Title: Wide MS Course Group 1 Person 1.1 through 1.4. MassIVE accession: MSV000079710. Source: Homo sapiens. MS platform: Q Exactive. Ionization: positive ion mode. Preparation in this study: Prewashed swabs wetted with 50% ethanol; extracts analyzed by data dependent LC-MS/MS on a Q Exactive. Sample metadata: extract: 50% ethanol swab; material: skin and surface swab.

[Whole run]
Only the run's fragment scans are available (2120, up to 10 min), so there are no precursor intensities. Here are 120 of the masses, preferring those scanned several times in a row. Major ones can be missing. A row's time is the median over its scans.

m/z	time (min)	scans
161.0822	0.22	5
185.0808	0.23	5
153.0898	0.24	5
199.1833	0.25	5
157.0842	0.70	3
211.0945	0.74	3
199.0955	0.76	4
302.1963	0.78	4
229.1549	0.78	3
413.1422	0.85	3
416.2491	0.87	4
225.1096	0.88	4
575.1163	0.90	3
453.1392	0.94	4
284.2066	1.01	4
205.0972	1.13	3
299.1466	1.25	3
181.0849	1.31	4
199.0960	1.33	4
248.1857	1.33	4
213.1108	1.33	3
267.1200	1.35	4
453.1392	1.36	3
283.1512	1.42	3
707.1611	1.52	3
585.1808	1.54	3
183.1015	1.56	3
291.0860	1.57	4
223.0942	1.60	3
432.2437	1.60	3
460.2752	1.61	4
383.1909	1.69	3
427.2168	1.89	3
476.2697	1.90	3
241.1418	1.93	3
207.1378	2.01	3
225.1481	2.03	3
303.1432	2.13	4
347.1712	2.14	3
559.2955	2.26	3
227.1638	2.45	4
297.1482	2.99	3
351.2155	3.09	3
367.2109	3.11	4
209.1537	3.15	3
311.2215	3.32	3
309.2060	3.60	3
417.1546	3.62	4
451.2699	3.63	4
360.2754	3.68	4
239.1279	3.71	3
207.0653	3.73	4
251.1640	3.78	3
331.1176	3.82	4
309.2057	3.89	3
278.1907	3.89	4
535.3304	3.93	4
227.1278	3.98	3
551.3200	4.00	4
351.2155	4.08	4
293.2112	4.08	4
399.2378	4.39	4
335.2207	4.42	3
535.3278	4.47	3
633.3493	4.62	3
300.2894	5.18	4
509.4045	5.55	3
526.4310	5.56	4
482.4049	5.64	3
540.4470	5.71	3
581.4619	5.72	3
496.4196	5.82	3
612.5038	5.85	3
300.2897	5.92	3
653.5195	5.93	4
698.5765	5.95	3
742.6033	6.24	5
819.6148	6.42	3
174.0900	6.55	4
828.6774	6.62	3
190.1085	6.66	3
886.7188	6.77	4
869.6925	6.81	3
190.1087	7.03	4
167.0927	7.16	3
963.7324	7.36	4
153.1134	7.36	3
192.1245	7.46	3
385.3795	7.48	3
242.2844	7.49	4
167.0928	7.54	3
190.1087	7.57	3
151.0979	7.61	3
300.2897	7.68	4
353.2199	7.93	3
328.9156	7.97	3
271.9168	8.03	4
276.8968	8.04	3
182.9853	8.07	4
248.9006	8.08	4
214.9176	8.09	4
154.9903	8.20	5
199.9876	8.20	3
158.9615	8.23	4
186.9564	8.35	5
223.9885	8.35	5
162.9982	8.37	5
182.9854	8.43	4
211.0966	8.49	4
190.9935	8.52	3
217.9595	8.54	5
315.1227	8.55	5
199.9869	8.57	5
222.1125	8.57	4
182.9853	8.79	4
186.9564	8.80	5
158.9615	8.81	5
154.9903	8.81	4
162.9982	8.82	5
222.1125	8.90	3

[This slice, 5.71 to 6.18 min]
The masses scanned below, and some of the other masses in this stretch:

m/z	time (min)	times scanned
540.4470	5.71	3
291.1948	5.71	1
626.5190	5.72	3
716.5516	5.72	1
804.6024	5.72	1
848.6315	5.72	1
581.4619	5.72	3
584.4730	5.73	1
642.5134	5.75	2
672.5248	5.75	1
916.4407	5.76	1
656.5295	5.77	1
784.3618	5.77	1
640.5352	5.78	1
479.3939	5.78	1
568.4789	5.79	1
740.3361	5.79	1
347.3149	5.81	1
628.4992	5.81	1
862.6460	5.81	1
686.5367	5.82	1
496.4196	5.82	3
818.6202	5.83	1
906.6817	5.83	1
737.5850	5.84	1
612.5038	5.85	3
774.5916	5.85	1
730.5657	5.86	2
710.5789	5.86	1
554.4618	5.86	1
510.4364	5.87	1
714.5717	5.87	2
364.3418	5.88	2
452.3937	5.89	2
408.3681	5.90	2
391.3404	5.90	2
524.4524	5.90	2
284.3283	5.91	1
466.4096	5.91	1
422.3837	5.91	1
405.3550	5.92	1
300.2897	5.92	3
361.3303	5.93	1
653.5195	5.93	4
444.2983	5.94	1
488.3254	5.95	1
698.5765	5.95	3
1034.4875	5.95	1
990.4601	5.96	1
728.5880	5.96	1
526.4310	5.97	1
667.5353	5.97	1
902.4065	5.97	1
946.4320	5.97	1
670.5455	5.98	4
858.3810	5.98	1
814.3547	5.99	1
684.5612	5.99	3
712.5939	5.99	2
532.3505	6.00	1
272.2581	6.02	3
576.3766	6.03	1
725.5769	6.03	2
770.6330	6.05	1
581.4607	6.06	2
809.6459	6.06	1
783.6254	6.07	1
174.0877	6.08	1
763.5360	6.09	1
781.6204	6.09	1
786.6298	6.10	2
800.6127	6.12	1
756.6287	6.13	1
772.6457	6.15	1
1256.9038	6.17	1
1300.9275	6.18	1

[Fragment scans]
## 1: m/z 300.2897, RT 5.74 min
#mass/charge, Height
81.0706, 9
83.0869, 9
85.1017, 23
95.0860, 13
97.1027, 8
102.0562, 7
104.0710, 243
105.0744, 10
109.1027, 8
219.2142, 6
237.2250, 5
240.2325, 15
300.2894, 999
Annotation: Composition C18H38NO2+; not identified further. Confidence 1.00.
Peak formulas, by exact mass: 85.1017 = C6H13+; 95.0860 = C7H11+; 104.0710 = C4H10NO2+; 240.2325 = C15H30NO+ (C3H8O lost); 300.2894 = C18H38NO2+ precursor

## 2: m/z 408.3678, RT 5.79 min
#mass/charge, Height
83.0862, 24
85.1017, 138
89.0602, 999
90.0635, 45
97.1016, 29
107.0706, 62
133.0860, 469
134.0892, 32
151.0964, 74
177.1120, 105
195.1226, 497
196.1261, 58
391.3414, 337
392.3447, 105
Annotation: [M+NH4]+ of C22H46O5; a weak lead is 2-[2-[2-(2-tetradecoxyethoxy)ethoxy]ethoxy]ethanol, CCCCCCCCCCCCCCOCCOCCOCCOCCO or something close to it. Confidence 0.69.
Peak formulas, by exact mass: 85.1017 = C6H13+; 107.0706 = C4H11O3+; 151.0964 = C6H15O4+; 195.1226 = C8H19O5+; 391.3414 = C22H47O5+ (NH3 lost)

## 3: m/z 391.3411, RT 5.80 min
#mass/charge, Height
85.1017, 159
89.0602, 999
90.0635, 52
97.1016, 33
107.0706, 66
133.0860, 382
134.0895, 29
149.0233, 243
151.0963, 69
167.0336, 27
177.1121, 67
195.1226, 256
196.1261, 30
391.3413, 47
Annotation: Elutes with scan 2, and together they fit one molecule, C22H46O5, as [M+NH4]+ there and [M+H]+ here. The ion is then C22H47O5+.
Peak formulas, by exact mass: 85.1017 = C6H13+; 107.0706 = C4H11O3+; 151.0963 = C6H15O4+; 195.1226 = C8H19O5+; 391.3413 = C22H47O5+ precursor

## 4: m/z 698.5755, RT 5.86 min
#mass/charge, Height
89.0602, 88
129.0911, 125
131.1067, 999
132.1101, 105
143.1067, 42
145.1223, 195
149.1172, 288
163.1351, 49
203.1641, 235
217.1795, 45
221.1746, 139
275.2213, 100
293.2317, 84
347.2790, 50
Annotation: Fragments with one fitting formula: 149.1172 C7H17O3+, 145.1223 C8H17O2+, 131.1067 C7H15O2+, 129.0911 C7H13O2+, 89.0602 C4H9O2+.

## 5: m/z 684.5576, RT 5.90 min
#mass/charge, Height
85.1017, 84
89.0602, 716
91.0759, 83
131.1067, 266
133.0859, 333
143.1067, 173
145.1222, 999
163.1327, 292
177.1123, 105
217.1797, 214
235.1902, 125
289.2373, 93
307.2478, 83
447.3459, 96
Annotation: Ion formula probably C36H78NO10+. Confidence 0.59.
Peak formulas, by exact mass: 85.1017 = C6H13+; 91.0759 = C4H11O2+; 131.1067 = C7H15O2+; 143.1067 = C8H15O2+; 145.1222 = C8H17O2+; 163.1327 = C8H19O3+; 217.1797 = C12H25O3+; 235.1902 = C12H27O4+; 289.2373 = C16H33O4+; 307.2478 = C16H35O5+
Ranked candidates for C36H74O10 [M+NH4]+: OCCCCOCCCCOCCCCOCCCCOCCCCOCCCCOCCCCOCCCCOCCCCO (0.22); not listed (0.78)

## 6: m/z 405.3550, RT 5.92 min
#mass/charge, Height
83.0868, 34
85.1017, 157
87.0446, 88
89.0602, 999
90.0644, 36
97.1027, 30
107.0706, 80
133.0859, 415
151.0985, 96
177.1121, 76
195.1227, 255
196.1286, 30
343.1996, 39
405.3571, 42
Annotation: [M+H]+ of C23H48O5; a weak lead is 2-[2-[2-(2-pentadecoxyethoxy)ethoxy]ethoxy]ethanol, CCCCCCCCCCCCCCCOCCOCCOCCOCCO or something close to it. Confidence 0.70.
Peak formulas, by exact mass: 85.1017 = C6H13+; 87.0446 = C4H7O2+; 107.0706 = C4H11O3+; 195.1227 = C8H19O5+; 405.3571 = C23H49O5+ precursor

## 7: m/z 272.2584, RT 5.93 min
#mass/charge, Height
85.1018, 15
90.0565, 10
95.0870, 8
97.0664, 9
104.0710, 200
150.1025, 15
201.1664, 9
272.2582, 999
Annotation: Likely formula C16H33NO2 ([M+H]+, ion C16H34NO2+). Confidence 0.90.
Peak formulas, by exact mass: 85.1018 = C6H13+; 104.0710 = C4H10NO2+; 272.2582 = C16H34NO2+ precursor
Ranked candidates for C16H33NO2 [M+H]+: 2-(Dodecyldimethylammonio)acetate, CCCCCCCCCCCC[N+](C)(C)CC(=O)[O-] (0.45); not listed (0.55)

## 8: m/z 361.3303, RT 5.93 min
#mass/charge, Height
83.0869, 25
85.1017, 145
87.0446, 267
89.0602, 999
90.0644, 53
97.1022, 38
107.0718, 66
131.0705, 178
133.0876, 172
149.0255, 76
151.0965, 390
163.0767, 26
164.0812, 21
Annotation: [M+H]+ of C21H44O4; a weak lead is 2-[2-(2-pentadecoxyethoxy)ethoxy]ethanol, CCCCCCCCCCCCCCCOCCOCCOCCO or something close to it. Confidence 0.54. Class: Organooxygen compounds.
Peak formulas, by exact mass: 85.1017 = C6H13+; 87.0446 = C4H7O2+; 131.0705 = C6H11O3+; 151.0965 = C6H15O4+

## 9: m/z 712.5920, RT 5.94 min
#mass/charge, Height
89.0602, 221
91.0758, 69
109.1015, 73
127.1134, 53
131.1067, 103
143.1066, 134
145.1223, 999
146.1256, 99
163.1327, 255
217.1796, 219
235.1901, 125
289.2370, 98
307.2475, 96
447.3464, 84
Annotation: Fragments with one fitting formula: 163.1327 C8H19O3+, 145.1223 C8H17O2+, 143.1066 C8H15O2+, 131.1067 C7H15O2+, 109.1015 C8H13+, 91.0758 C4H11O2+, 89.0602 C4H9O2+. Commonly read as 89.0602 (polyethylene glycol unit), though other structures fit.

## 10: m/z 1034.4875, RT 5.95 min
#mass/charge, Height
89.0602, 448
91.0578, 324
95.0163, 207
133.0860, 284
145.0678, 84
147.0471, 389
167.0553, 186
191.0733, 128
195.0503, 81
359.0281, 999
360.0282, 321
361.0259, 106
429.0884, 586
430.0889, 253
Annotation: Reads as siloxane background ion. Confidence 0.95.

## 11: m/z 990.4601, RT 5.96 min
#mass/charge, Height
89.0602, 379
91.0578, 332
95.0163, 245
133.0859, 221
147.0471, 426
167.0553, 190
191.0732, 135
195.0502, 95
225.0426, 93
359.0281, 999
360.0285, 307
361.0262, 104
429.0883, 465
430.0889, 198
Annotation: Fragments with one fitting formula: 133.0859 C6H13O3+, 89.0602 C4H9O2+. Commonly read as 133.0859 (polyethylene glycol unit), 89.0602 (polyethylene glycol unit), though other structures fit.

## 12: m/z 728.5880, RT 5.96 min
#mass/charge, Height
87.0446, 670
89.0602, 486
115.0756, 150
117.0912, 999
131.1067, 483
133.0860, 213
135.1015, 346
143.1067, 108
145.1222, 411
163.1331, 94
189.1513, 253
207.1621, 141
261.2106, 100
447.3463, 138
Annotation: Ion formula probably C38H82NO11+. Confidence 0.75.
Peak formulas, by exact mass: 87.0446 = C4H7O2+; 115.0756 = C6H11O2+; 117.0912 = C6H13O2+; 131.1067 = C7H15O2+; 135.1015 = C6H15O3+; 143.1067 = C8H15O2+; 145.1222 = C8H17O2+; 163.1331 = C8H19O3+; 189.1513 = C13H19N+•; 207.1621 = C13H21NO+•

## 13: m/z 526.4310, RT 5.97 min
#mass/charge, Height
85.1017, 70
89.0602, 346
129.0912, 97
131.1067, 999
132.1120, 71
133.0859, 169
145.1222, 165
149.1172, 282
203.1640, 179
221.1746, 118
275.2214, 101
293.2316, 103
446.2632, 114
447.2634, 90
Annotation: Likely formula C27H56O8 ([M+NH4]+, ion C27H60NO8+). A better scan would help confirm this. Confidence 0.92.
Peak formulas, by exact mass: 85.1017 = C6H13+; 129.0912 = C7H13O2+; 131.1067 = C7H15O2+; 145.1222 = C8H17O2+; 149.1172 = C7H17O3+; 203.1640 = C11H23O3+; 221.1746 = C11H25O4+; 275.2214 = C15H31O4+; 293.2316 = C15H33O5+
Ranked candidates for C27H56O8 [M+NH4]+: CCCCCCCCCCCCCOCCOCCOCCOCCOCCOCCOCCO (0.17); CCCCCCCCCCCC(C)OCCOCCOCCOCCOCCOCCOCCO (in silico) (0.09); not listed (0.74)

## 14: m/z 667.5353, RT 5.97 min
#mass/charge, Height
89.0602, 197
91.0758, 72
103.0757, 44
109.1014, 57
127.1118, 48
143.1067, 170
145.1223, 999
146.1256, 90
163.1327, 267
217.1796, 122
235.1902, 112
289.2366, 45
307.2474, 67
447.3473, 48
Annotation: Fragments with one fitting formula: 163.1327 C8H19O3+, 145.1223 C8H17O2+, 143.1067 C8H15O2+, 109.1014 C8H13+, 91.0758 C4H11O2+, 89.0602 C4H9O2+. Commonly read as 89.0602 (polyethylene glycol unit), though other structures fit. Formula candidates: C36H75O10+ 0.47.

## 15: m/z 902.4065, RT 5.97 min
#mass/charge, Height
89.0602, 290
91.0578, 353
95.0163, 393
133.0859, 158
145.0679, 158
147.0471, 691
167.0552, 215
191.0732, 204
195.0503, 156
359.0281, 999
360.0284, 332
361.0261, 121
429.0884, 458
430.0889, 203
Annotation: Fragments with one fitting formula: 133.0859 C6H13O3+, 89.0602 C4H9O2+. Commonly read as 133.0859 (polyethylene glycol unit), 89.0602 (polyethylene glycol unit), though other structures fit.

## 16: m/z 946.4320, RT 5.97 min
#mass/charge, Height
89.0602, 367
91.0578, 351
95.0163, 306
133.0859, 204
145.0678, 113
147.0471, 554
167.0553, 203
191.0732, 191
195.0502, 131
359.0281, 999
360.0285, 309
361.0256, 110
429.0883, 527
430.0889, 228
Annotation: Fragments with one fitting formula: 133.0859 C6H13O3+, 89.0602 C4H9O2+. Commonly read as 133.0859 (polyethylene glycol unit), 89.0602 (polyethylene glycol unit), though other structures fit.

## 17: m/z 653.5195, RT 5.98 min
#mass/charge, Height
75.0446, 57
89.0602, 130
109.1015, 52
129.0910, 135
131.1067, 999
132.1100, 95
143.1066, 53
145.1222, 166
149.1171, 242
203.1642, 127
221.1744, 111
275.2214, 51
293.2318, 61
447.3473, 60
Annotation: Fragments with one fitting formula: 149.1171 C7H17O3+, 143.1066 C8H15O2+, 131.1067 C7H15O2+, 129.0910 C7H13O2+, 109.1015 C8H13+, 89.0602 C4H9O2+, 75.0446 C3H7O2+. Formula candidates: C35H73O10+ 0.48.

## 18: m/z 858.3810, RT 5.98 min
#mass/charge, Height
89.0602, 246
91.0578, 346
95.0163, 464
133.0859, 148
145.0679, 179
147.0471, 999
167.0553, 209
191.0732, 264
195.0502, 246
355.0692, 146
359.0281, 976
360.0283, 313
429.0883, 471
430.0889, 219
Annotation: Fragments with one fitting formula: 133.0859 C6H13O3+, 89.0602 C4H9O2+. Commonly read as 89.0602 (polyethylene glycol unit), though other structures fit.

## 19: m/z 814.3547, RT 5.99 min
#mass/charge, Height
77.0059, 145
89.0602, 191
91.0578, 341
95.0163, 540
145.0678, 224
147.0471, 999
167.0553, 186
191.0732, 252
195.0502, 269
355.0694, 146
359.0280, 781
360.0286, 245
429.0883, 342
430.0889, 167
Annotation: Fragments with one fitting formula: 89.0602 C4H9O2+. Commonly read as 89.0602 (polyethylene glycol unit), though other structures fit.

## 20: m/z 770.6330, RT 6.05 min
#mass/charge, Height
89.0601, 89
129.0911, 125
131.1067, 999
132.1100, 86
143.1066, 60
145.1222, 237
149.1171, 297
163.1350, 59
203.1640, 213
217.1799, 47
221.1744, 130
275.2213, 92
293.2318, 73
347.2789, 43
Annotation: Fragments with one fitting formula: 149.1171 C7H17O3+, 143.1066 C8H15O2+, 131.1067 C7H15O2+, 129.0911 C7H13O2+, 89.0601 C4H9O2+.

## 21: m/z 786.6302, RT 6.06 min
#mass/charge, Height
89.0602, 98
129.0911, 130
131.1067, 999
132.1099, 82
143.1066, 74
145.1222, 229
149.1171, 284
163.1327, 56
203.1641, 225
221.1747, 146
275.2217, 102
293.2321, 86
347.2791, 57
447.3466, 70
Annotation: Fragments with one fitting formula: 163.1327 C8H19O3+, 149.1171 C7H17O3+, 145.1222 C8H17O2+, 143.1066 C8H15O2+, 131.1067 C7H15O2+, 129.0911 C7H13O2+, 89.0602 C4H9O2+.

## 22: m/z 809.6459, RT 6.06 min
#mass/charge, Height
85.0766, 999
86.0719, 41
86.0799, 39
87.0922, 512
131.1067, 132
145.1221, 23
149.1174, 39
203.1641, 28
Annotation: Fragments with one fitting formula: 131.1067 C7H15O2+, 87.0922 C4H11N2+, 85.0766 C4H9N2+.

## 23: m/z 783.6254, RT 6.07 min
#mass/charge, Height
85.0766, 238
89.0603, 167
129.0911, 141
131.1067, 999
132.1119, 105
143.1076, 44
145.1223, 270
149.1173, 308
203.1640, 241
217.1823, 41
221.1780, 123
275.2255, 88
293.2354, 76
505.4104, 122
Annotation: Fragments with one fitting formula: 149.1173 C7H17O3+, 145.1223 C8H17O2+, 131.1067 C7H15O2+, 129.0911 C7H13O2+, 89.0603 C4H9O2+, 85.0766 C4H9N2+. Commonly read as 89.0603 (polyethylene glycol unit), though other structures fit.

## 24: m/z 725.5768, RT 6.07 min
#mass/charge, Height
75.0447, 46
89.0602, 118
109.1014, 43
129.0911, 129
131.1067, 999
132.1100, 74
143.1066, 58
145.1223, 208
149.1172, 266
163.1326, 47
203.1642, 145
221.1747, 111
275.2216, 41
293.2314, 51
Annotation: Fragments with one fitting formula: 149.1172 C7H17O3+, 145.1223 C8H17O2+, 143.1066 C8H15O2+, 131.1067 C7H15O2+, 129.0911 C7H13O2+, 89.0602 C4H9O2+. Formula candidates: C39H81O11+ 0.43.

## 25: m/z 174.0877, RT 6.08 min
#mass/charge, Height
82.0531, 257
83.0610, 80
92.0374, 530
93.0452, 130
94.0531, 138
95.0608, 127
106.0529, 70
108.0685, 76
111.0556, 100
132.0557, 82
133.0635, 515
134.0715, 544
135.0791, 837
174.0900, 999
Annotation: Fragments with one fitting formula: 111.0556 C5H7N2O+, 95.0608 C5H7N2+, 83.0610 C4H7N2+.

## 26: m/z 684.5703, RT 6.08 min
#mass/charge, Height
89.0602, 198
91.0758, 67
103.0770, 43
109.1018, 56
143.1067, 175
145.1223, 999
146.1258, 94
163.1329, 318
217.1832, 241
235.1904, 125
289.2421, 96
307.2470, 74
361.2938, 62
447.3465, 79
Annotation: Fragments with one fitting formula: 163.1329 C8H19O3+, 145.1223 C8H17O2+, 143.1067 C8H15O2+, 109.1018 C8H13+, 91.0758 C4H11O2+, 89.0602 C4H9O2+. Commonly read as 89.0602 (polyethylene glycol unit), though other structures fit. Formula candidates: C40H79NO5P+ 0.10.

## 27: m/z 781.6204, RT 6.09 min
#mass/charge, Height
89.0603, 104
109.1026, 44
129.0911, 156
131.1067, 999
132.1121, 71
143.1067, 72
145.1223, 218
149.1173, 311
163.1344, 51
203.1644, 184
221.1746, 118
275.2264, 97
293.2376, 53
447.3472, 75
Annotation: Fragments with one fitting formula: 149.1173 C7H17O3+, 145.1223 C8H17O2+, 143.1067 C8H15O2+, 131.1067 C7H15O2+, 129.0911 C7H13O2+, 89.0603 C4H9O2+.

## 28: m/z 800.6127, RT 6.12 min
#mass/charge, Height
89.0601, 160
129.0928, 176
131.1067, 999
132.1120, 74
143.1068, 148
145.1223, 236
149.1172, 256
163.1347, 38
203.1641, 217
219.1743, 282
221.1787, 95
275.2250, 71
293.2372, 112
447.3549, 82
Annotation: Fragments with one fitting formula: 149.1172 C7H17O3+, 145.1223 C8H17O2+, 143.1068 C8H15O2+, 131.1067 C7H15O2+, 89.0601 C4H9O2+. Commonly read as 89.0601 (polyethylene glycol unit), though other structures fit.

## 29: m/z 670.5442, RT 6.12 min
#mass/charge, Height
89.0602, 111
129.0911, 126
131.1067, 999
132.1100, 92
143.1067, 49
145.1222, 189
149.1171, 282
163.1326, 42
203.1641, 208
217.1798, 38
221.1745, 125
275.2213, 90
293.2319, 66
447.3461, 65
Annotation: Fragments with one fitting formula: 149.1171 C7H17O3+, 131.1067 C7H15O2+, 129.0911 C7H13O2+, 89.0602 C4H9O2+. Formula candidates: C39H76NO5S+ 0.10.

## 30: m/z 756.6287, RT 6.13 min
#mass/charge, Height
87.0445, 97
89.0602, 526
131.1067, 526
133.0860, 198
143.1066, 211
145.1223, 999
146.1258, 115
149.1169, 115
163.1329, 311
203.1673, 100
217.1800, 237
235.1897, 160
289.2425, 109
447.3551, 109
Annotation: Fragments with one fitting formula: 163.1329 C8H19O3+, 149.1169 C7H17O3+, 145.1223 C8H17O2+, 143.1066 C8H15O2+, 133.0860 C6H13O3+, 131.1067 C7H15O2+, 89.0602 C4H9O2+, 87.0445 C4H7O2+. Commonly read as 133.0860 (polyethylene glycol unit), 89.0602 (polyethylene glycol unit), though other structures fit.

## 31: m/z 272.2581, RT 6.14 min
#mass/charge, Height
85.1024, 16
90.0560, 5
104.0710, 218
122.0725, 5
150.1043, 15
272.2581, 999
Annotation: Likely formula C16H33NO2 ([M+H]+, ion C16H34NO2+). Confidence 0.91. Class: Carboxylic acids and derivatives.
Peak formulas, by exact mass: 104.0710 = C4H10NO2+; 272.2581 = C16H34NO2+ precursor
Ranked candidates for C16H33NO2 [M+H]+: 2-(Dodecyldimethylammonio)acetate, CCCCCCCCCCCC[N+](C)(C)CC(=O)[O-] (0.46); not listed (0.54)

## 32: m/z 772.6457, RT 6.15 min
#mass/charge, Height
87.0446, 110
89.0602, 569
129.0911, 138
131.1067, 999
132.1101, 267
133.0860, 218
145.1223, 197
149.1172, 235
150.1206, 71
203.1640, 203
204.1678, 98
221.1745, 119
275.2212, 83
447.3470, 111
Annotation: Fragments with one fitting formula: 149.1172 C7H17O3+, 145.1223 C8H17O2+, 133.0860 C6H13O3+, 131.1067 C7H15O2+, 129.0911 C7H13O2+, 89.0602 C4H9O2+, 87.0446 C4H7O2+. Commonly read as 133.0860 (polyethylene glycol unit), 89.0602 (polyethylene glycol unit), though other structures fit.

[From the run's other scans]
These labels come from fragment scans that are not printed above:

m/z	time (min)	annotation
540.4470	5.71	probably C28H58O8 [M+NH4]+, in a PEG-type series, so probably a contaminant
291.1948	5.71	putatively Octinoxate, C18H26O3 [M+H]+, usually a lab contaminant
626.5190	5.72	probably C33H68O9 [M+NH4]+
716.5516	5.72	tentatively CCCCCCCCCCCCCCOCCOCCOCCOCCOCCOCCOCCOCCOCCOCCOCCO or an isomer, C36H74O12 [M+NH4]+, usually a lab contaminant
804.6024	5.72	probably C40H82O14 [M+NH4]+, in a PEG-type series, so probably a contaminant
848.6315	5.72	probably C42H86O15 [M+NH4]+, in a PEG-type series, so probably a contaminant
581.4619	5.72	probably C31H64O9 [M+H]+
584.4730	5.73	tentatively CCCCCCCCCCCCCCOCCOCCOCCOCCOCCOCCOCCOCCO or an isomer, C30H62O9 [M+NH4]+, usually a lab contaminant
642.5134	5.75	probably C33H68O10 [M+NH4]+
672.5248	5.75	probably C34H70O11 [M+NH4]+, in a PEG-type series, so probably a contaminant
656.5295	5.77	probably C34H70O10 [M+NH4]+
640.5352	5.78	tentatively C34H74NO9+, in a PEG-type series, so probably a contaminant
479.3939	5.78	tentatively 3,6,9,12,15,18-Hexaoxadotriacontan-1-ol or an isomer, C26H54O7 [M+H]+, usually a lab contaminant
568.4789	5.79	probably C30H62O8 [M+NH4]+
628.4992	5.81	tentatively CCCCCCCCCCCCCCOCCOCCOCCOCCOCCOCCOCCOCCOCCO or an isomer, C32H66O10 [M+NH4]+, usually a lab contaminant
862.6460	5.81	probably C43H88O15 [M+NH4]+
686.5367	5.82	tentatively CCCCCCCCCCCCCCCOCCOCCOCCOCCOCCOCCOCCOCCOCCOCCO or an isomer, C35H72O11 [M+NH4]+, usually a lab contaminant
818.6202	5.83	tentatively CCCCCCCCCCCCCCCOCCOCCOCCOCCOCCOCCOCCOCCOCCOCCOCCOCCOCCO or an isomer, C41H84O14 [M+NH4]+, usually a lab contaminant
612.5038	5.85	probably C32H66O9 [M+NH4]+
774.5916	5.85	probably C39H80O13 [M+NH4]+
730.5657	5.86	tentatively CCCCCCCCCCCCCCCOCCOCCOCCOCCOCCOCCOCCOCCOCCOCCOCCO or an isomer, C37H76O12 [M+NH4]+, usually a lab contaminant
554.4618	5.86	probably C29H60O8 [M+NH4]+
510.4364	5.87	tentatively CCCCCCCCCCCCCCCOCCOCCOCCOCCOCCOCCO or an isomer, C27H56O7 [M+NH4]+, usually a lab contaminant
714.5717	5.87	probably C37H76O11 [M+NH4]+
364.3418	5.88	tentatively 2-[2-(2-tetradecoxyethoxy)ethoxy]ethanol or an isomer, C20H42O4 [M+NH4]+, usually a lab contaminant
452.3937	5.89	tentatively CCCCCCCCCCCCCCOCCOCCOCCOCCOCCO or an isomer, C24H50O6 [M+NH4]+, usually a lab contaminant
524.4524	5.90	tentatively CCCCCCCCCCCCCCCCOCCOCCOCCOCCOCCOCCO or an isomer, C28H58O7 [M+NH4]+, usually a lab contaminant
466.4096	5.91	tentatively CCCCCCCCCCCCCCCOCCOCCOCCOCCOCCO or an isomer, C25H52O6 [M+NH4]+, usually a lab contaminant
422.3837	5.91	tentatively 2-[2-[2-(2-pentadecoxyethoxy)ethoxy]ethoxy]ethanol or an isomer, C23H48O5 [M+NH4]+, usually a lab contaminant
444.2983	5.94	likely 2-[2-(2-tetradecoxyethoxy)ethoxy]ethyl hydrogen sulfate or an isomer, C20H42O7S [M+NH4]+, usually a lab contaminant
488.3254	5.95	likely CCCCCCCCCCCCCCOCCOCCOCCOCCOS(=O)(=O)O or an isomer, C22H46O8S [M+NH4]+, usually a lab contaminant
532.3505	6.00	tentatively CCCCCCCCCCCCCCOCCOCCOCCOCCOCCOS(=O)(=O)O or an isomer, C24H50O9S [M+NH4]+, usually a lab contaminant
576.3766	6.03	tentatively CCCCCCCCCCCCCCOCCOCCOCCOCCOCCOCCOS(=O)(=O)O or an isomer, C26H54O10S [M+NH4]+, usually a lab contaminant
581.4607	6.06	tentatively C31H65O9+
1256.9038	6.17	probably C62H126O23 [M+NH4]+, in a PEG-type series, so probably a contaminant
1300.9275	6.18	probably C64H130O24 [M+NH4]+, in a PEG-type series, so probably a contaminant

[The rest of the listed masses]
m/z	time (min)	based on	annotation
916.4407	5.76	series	probably an ethoxylated polymer, one of a series 44.026 Da apart in neutral mass
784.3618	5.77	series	probably an ethoxylated polymer, one of a series 44.026 Da apart in neutral mass
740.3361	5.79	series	probably an ethoxylated polymer, one of a series 44.026 Da apart in neutral mass
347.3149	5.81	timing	probably [M+H]+ of the molecule that gives 364.3418 (tentatively 2-[2-(2-tetradecoxyethoxy)ethoxy]ethanol or an isomer), usually a lab contaminant
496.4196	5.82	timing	probably [M+NH4]+ of the molecule that gives 479.3939 (tentatively 3,6,9,12,15,18-Hexaoxadotriacontan-1-ol or an isomer), usually a lab contaminant
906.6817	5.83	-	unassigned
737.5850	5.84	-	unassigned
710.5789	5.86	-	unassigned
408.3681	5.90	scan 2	tentatively 2-[2-[2-(2-tetradecoxyethoxy)ethoxy]ethoxy]ethanol or an isomer, C22H46O5 [M+NH4]+, usually a lab contaminant
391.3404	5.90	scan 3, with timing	probably [M+H]+ of the molecule that gives 408.3681 (C22H46O5), usually a lab contaminant
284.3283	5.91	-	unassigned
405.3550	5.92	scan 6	tentatively 2-[2-[2-(2-pentadecoxyethoxy)ethoxy]ethoxy]ethanol or an isomer, C23H48O5 [M+H]+, usually a lab contaminant
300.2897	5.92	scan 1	C18H38NO2+
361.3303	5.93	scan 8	tentatively 2-[2-(2-pentadecoxyethoxy)ethoxy]ethanol or an isomer, C21H44O4 [M+H]+, usually a lab contaminant
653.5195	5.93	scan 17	unassigned
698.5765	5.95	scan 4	unassigned
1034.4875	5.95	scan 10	probably a siloxane background ion, in a PEG-type series, so probably a contaminant
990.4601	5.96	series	probably an ethoxylated polymer, one of a series 44.026 Da apart in neutral mass
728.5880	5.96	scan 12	tentatively C38H82NO11+, in a PEG-type series, so probably a contaminant
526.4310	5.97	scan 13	probably C27H56O8 [M+NH4]+
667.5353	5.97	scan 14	unassigned
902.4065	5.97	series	probably an ethoxylated polymer, one of a series 44.026 Da apart in neutral mass
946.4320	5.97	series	probably an ethoxylated polymer, one of a series 44.026 Da apart in neutral mass
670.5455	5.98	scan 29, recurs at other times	unassigned (perhaps background, or a peak's tail)
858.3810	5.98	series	probably an ethoxylated polymer, one of a series 44.026 Da apart in neutral mass
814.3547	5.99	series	probably an ethoxylated polymer, one of a series 44.026 Da apart in neutral mass
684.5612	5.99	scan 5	tentatively C36H78NO10+, in a PEG-type series, so probably a contaminant
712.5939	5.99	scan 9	unassigned
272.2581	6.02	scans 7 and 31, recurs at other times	probably C16H33NO2 [M+H]+ (perhaps background, or a peak's tail)
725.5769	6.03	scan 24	unassigned
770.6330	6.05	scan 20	unassigned
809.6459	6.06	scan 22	unassigned
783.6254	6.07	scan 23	unassigned
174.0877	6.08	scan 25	unassigned
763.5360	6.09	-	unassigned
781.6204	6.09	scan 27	unassigned
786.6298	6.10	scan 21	unassigned
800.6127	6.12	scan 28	unassigned
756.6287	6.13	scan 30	unassigned
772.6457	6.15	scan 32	unassigned

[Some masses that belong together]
- At 5.78 min, 2 masses probably come from one molecule, tentatively 3,6,9,12,15,18-Hexaoxadotriacontan-1-ol or an isomer (C26H54O7), usually a lab contaminant: 479.3939 [M+H]+ and 496.4196 [M+NH4]+.
- At 5.88 min, 2 masses probably come from one molecule, tentatively 2-[2-(2-tetradecoxyethoxy)ethoxy]ethanol or an isomer (C20H42O4), usually a lab contaminant: 364.3418 [M+NH4]+ and 347.3149 [M+H]+.
- At 5.90 min, 2 masses probably come from one molecule, tentatively 2-[2-[2-(2-tetradecoxyethoxy)ethoxy]ethoxy]ethanol or an isomer (C22H46O5), usually a lab contaminant: 408.3681 [M+NH4]+ and 391.3404 [M+H]+.